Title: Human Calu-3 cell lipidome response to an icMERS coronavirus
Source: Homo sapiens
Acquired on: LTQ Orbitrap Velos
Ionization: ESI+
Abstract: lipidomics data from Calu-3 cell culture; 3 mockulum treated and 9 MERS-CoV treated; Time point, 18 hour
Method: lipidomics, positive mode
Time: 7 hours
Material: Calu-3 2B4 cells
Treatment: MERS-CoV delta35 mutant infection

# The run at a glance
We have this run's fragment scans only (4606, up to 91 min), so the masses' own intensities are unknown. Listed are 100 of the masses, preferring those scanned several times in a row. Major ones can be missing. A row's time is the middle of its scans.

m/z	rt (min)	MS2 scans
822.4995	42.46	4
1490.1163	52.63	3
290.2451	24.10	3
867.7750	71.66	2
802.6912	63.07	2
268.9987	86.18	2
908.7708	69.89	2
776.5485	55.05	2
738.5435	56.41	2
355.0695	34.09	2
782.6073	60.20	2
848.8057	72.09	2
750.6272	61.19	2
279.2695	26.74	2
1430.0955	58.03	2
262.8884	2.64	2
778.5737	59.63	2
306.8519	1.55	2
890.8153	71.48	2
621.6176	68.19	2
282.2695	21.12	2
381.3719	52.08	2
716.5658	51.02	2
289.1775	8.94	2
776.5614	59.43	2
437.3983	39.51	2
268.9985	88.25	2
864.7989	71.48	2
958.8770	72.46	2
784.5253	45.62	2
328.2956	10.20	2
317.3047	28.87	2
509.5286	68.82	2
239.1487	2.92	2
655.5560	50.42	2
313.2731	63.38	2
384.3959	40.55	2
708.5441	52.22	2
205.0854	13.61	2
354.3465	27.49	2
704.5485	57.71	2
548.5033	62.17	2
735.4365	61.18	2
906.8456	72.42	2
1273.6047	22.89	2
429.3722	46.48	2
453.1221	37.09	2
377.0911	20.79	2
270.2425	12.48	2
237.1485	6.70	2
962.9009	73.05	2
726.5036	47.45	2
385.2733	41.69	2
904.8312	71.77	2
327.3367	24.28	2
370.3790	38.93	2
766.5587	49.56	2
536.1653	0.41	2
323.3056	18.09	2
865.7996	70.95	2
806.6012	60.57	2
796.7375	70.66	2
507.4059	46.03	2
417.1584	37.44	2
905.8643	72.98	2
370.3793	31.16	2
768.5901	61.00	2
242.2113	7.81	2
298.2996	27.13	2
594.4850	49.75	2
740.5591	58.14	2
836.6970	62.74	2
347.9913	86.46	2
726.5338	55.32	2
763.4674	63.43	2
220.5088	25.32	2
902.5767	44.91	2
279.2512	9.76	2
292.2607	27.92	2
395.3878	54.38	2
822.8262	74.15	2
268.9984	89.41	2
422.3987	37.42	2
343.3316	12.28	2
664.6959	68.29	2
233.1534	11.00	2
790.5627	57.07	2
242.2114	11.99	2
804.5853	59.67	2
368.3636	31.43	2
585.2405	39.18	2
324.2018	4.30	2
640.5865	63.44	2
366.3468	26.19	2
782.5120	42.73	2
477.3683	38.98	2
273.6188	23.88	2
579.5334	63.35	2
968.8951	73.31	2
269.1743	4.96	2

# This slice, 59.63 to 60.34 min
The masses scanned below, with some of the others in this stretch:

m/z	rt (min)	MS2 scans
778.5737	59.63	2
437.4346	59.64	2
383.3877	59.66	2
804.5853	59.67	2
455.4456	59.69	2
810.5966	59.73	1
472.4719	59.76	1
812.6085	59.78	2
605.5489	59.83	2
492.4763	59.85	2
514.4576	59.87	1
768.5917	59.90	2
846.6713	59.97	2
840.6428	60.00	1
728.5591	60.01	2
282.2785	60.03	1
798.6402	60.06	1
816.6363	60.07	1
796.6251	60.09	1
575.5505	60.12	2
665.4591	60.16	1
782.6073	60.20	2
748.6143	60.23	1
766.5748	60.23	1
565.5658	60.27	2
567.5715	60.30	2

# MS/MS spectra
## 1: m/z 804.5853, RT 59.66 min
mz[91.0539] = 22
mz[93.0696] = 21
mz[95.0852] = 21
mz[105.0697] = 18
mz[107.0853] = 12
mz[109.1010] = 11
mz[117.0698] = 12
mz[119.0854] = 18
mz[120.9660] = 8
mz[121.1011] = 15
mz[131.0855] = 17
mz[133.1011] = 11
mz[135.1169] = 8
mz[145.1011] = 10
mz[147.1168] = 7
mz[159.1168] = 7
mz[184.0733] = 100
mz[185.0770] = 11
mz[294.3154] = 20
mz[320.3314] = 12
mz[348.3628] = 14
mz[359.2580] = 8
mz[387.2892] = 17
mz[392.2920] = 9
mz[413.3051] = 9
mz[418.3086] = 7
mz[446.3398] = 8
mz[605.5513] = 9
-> Tentative composition C47H83NO7P+. This scan alone may not settle the call.
Peaks:
  91.0539: C7H7+
  93.0696: C7H9+
  95.0852: C7H11+
  105.0697: C8H9+
  107.0853: C8H11+
  109.1010: C8H13+
  117.0698: C9H9+
  119.0854: C9H11+
  121.1011: C9H13+
  131.0855: C10H11+
  133.1011: C10H13+
  135.1169: C10H15+
  145.1011: C11H13+
  147.1168: C11H15+
  159.1168: C12H15+
  184.0733: C5H15NO4P+
  294.3154: C20H40N+
  320.3314: C22H42N+
  348.3628: C24H46N+
  359.2580: C23H35O3+
  387.2892: C25H39O3+
  392.2920: C20H43NO4P+
  413.3051: C27H41O3+
  418.3086: C22H45NO4P+
  446.3398: C24H49NO4P+
  605.5513: C39H73O4+

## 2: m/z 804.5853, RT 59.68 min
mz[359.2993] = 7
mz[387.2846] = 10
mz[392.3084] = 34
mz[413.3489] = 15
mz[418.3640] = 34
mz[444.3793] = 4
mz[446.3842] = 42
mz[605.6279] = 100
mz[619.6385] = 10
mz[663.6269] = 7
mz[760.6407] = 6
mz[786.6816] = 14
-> Tentative composition C47H83NO7P+. This scan alone may not settle the call.

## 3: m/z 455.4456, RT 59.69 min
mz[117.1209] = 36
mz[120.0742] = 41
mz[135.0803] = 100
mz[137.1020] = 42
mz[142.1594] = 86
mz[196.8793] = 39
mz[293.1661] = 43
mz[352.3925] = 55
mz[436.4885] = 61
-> Tentative composition C29H59O3+. This scan alone may not settle the call.

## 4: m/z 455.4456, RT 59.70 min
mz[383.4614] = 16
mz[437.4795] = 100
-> Tentative composition C29H59O3+. This scan alone may not settle the call. Some main peaks are unassigned, so the spectrum may be mixed.

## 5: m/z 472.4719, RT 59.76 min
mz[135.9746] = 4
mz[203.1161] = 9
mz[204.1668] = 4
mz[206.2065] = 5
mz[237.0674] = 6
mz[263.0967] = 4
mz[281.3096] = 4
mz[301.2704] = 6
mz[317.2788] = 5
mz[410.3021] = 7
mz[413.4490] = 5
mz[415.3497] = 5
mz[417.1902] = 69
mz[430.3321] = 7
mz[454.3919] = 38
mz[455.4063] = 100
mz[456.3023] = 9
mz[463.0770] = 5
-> Tentative composition C29H62NO3+. This scan alone may not settle the call. Some main peaks are unassigned, so the spectrum may be mixed.

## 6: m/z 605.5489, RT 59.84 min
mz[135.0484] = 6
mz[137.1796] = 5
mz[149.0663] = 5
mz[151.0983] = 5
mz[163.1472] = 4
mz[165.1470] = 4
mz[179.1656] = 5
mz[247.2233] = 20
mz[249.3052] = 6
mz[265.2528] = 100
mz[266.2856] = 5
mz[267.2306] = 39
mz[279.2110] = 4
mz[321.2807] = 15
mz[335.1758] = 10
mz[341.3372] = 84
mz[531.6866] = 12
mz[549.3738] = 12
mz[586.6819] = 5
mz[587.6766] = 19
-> Tentative composition C39H73O4+.

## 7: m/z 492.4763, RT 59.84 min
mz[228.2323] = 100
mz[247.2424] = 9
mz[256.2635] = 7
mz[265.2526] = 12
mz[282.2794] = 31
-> Ion C32H62NO2+, likely [M+H]+ of C32H61NO2; structure open. Class: Fatty Acyls.
Peaks:
  228.2323: C14H30NO+
  247.2424: C18H31+
  256.2635: C16H34NO+
  265.2526: C18H33O+
  282.2794: C18H36NO+
Structure candidates for C32H61NO2 [M+H]+, most likely first:
  0.20 CCCCCCCCC=CCCCCCCCC(=O)NC(=O)CCCCCCCCCCCCC (in silico)
  0.80 other

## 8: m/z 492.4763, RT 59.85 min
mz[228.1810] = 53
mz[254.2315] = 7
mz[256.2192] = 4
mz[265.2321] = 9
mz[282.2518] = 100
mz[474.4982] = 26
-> Ion formula C32H62NO2+; adduct and structure open. This scan alone may not settle the call. Some main peaks are unassigned, so the spectrum may be mixed.

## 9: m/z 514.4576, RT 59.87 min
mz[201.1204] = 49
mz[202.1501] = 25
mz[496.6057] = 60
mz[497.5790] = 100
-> Comes out with scan 7, and together they fit one molecule, C32H61NO2, as [M+H]+ there and [M+Na]+ here. So this ion is probably C32H61NNaO2+.

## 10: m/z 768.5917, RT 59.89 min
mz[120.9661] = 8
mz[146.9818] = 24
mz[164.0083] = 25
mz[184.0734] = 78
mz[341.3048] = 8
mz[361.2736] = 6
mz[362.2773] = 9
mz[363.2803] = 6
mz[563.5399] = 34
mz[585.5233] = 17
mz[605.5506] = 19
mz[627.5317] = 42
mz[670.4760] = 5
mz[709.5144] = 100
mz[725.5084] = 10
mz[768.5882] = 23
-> Tentatively the lipid PC 36:2 (C44H84NO8P, [M+H-H2O]+). This scan alone may not settle the call.
Peaks:
  184.0734: C5H15NO4P+
  341.3048: C21H41O3+
  361.2736: C23H37O3+
  563.5399: C37H71O3+
  585.5233: C39H69O3+
  605.5506: C39H73O4+
  709.5144: C41H74O7P+ (C3H9N lost)
  768.5882: C44H83NO7P+ precursor

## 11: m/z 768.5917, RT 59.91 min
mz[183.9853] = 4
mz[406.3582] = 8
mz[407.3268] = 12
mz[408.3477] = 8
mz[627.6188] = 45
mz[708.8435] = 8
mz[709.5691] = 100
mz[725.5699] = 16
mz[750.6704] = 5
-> Tentative composition C44H83NO7P+. This scan alone may not settle the call. Some main peaks are unassigned, so the spectrum may be mixed.

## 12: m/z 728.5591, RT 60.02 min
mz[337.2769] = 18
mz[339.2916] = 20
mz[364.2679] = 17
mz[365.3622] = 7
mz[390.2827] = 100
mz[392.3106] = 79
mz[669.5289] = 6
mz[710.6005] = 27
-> Ion formula C41H79NO7P+; adduct and structure open. This scan alone may not settle the call.

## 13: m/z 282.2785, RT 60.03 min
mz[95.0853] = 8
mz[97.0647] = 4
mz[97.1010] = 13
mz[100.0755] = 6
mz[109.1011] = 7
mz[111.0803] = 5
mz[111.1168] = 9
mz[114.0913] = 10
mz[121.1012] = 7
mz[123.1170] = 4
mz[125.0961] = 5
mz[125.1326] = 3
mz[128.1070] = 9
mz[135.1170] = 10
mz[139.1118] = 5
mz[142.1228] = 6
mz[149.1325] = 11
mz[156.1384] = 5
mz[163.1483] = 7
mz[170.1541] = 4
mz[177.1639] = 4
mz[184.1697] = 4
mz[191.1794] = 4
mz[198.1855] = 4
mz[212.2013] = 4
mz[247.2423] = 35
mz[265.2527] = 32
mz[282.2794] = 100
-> Tentatively the lipid FA 18:1 amide (C18H35NO, [M+H]+).
Peaks:
  95.0853: C7H11+
  97.0647: C6H9O+
  97.1010: C7H13+
  100.0755: C5H10NO+
  109.1011: C8H13+
  111.0803: C7H11O+
  111.1168: C8H15+
  114.0913: C6H12NO+
  121.1012: C9H13+
  123.1170: C9H15+
  125.0961: C8H13O+
  125.1326: C9H17+
  128.1070: C7H14NO+
  135.1170: C10H15+
  139.1118: C9H15O+
  142.1228: C8H16NO+
  149.1325: C11H17+
  156.1384: C9H18NO+
  170.1541: C10H20NO+
  184.1697: C11H22NO+ (C7H14 lost)
  198.1855: C12H24NO+ (C6H12 lost)
  212.2013: C13H26NO+ (C5H10 lost)
  247.2423: C18H31+ (H2O + NH3 lost)
  265.2527: C18H33O+ (NH3 lost)
  282.2794: C18H36NO+ precursor

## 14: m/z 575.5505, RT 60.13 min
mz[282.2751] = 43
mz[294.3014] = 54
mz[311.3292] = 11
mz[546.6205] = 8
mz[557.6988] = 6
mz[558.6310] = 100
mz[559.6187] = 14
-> Ion formula C37H71N2O2+; adduct and structure open. This scan alone may not settle the call. Some main peaks are unassigned, so the spectrum may be mixed.

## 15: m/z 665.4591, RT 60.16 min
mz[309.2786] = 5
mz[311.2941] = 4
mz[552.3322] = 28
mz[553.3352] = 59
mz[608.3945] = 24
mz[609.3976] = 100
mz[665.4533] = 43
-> Losses from the precursor: C4H8 to 609.3976. Formula candidates: C36H66NaO9+ 0.18.

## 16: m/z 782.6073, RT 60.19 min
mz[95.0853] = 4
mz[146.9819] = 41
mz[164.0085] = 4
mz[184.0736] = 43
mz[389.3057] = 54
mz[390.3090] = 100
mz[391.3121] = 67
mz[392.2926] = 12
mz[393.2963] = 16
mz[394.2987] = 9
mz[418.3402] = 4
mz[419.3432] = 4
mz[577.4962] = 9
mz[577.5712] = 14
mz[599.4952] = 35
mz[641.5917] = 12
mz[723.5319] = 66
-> Tentative composition C45H85NO7P+. This scan alone may not settle the call.
Peaks:
  95.0853: C7H11+
  184.0736: C5H15NO4P+
  389.3057: C25H41O3+
  392.2926: C20H43NO4P+
  577.4962: C33H70O5P+
  577.5712: C42H73+
  723.5319: C42H76O7P+ (C3H9N lost)

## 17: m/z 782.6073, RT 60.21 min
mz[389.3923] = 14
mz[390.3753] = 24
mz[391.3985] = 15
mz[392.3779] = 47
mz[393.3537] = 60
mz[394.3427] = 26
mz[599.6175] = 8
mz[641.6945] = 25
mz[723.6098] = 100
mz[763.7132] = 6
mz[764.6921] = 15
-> Tentative composition C45H85NO7P+. This scan alone may not settle the call.

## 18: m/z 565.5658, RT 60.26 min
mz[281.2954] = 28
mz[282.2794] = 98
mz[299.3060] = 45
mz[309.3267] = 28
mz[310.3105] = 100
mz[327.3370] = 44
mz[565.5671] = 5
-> Likely N-[2-(hexadecanoylamino)ethyl]octadecanamide, CCCCCCCCCCCCCCCCCC(=O)NCCNC(=O)CCCCCCCCCCCCCCC or a close isomer (C36H72N2O2, [M+H]+). Class: Fatty Acyls.
Peaks:
  281.2954: C18H37N2+
  282.2794: C18H36NO+
  299.3060: C18H39N2O+
  309.3267: C20H41N2+
  310.3105: C20H40NO+
  327.3370: C20H43N2O+
  565.5671: C36H73N2O2+ precursor

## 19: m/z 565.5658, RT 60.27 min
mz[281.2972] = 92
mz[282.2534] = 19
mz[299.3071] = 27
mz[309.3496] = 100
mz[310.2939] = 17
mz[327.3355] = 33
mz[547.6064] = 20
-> Tentative composition C36H73N2O2+.

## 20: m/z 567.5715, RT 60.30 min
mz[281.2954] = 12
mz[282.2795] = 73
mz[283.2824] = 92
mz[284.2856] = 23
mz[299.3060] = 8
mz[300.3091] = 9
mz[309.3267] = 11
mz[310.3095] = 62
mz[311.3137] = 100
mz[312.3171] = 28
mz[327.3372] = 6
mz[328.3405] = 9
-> Ion formula C36H73N2O2+; adduct and structure open. What was isolated is the M+2 isotope of that ion.

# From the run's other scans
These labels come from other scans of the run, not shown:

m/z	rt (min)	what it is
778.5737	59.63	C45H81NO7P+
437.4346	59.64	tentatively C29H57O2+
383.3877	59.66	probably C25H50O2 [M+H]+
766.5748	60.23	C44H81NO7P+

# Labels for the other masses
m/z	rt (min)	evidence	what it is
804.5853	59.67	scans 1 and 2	tentatively C47H83NO7P+
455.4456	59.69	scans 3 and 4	tentatively C29H59O3+
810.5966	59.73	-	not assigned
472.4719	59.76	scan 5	tentatively C29H62NO3+ (the spectrum may be mixed)
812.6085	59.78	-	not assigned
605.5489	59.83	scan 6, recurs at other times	tentatively C39H73O4+ (perhaps background, or a peak's tail)
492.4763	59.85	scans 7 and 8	probably C32H61NO2 [M+H]+
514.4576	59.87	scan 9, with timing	probably [M+Na]+ of the molecule that gives 492.4763 (C32H61NO2)
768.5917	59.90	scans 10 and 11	tentatively PC 36:2, C44H84NO8P [M+H-H2O]+
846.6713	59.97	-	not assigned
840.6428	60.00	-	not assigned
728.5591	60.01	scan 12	probably C41H79NO7P+
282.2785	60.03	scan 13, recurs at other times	tentatively FA 18:1 amide, C18H35NO [M+H]+, usually a lab contaminant (perhaps background, or a peak's tail)
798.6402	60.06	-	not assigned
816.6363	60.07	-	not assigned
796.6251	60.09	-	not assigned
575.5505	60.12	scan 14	probably C37H71N2O2+ (the spectrum may be mixed)
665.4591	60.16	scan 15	not assigned
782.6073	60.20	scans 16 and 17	tentatively C45H85NO7P+
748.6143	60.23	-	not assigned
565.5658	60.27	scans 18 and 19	likely N-[2-(hexadecanoylamino)ethyl]octadecanamide or an isomer, C36H72N2O2 [M+H]+, usually a lab contaminant
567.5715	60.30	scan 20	perhaps an isotope peak of C36H73N2O2+

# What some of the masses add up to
- At 59.85 min, 2 masses probably come from one molecule, C32H61NO2: 492.4763 [M+H]+ and 514.4576 [M+Na]+.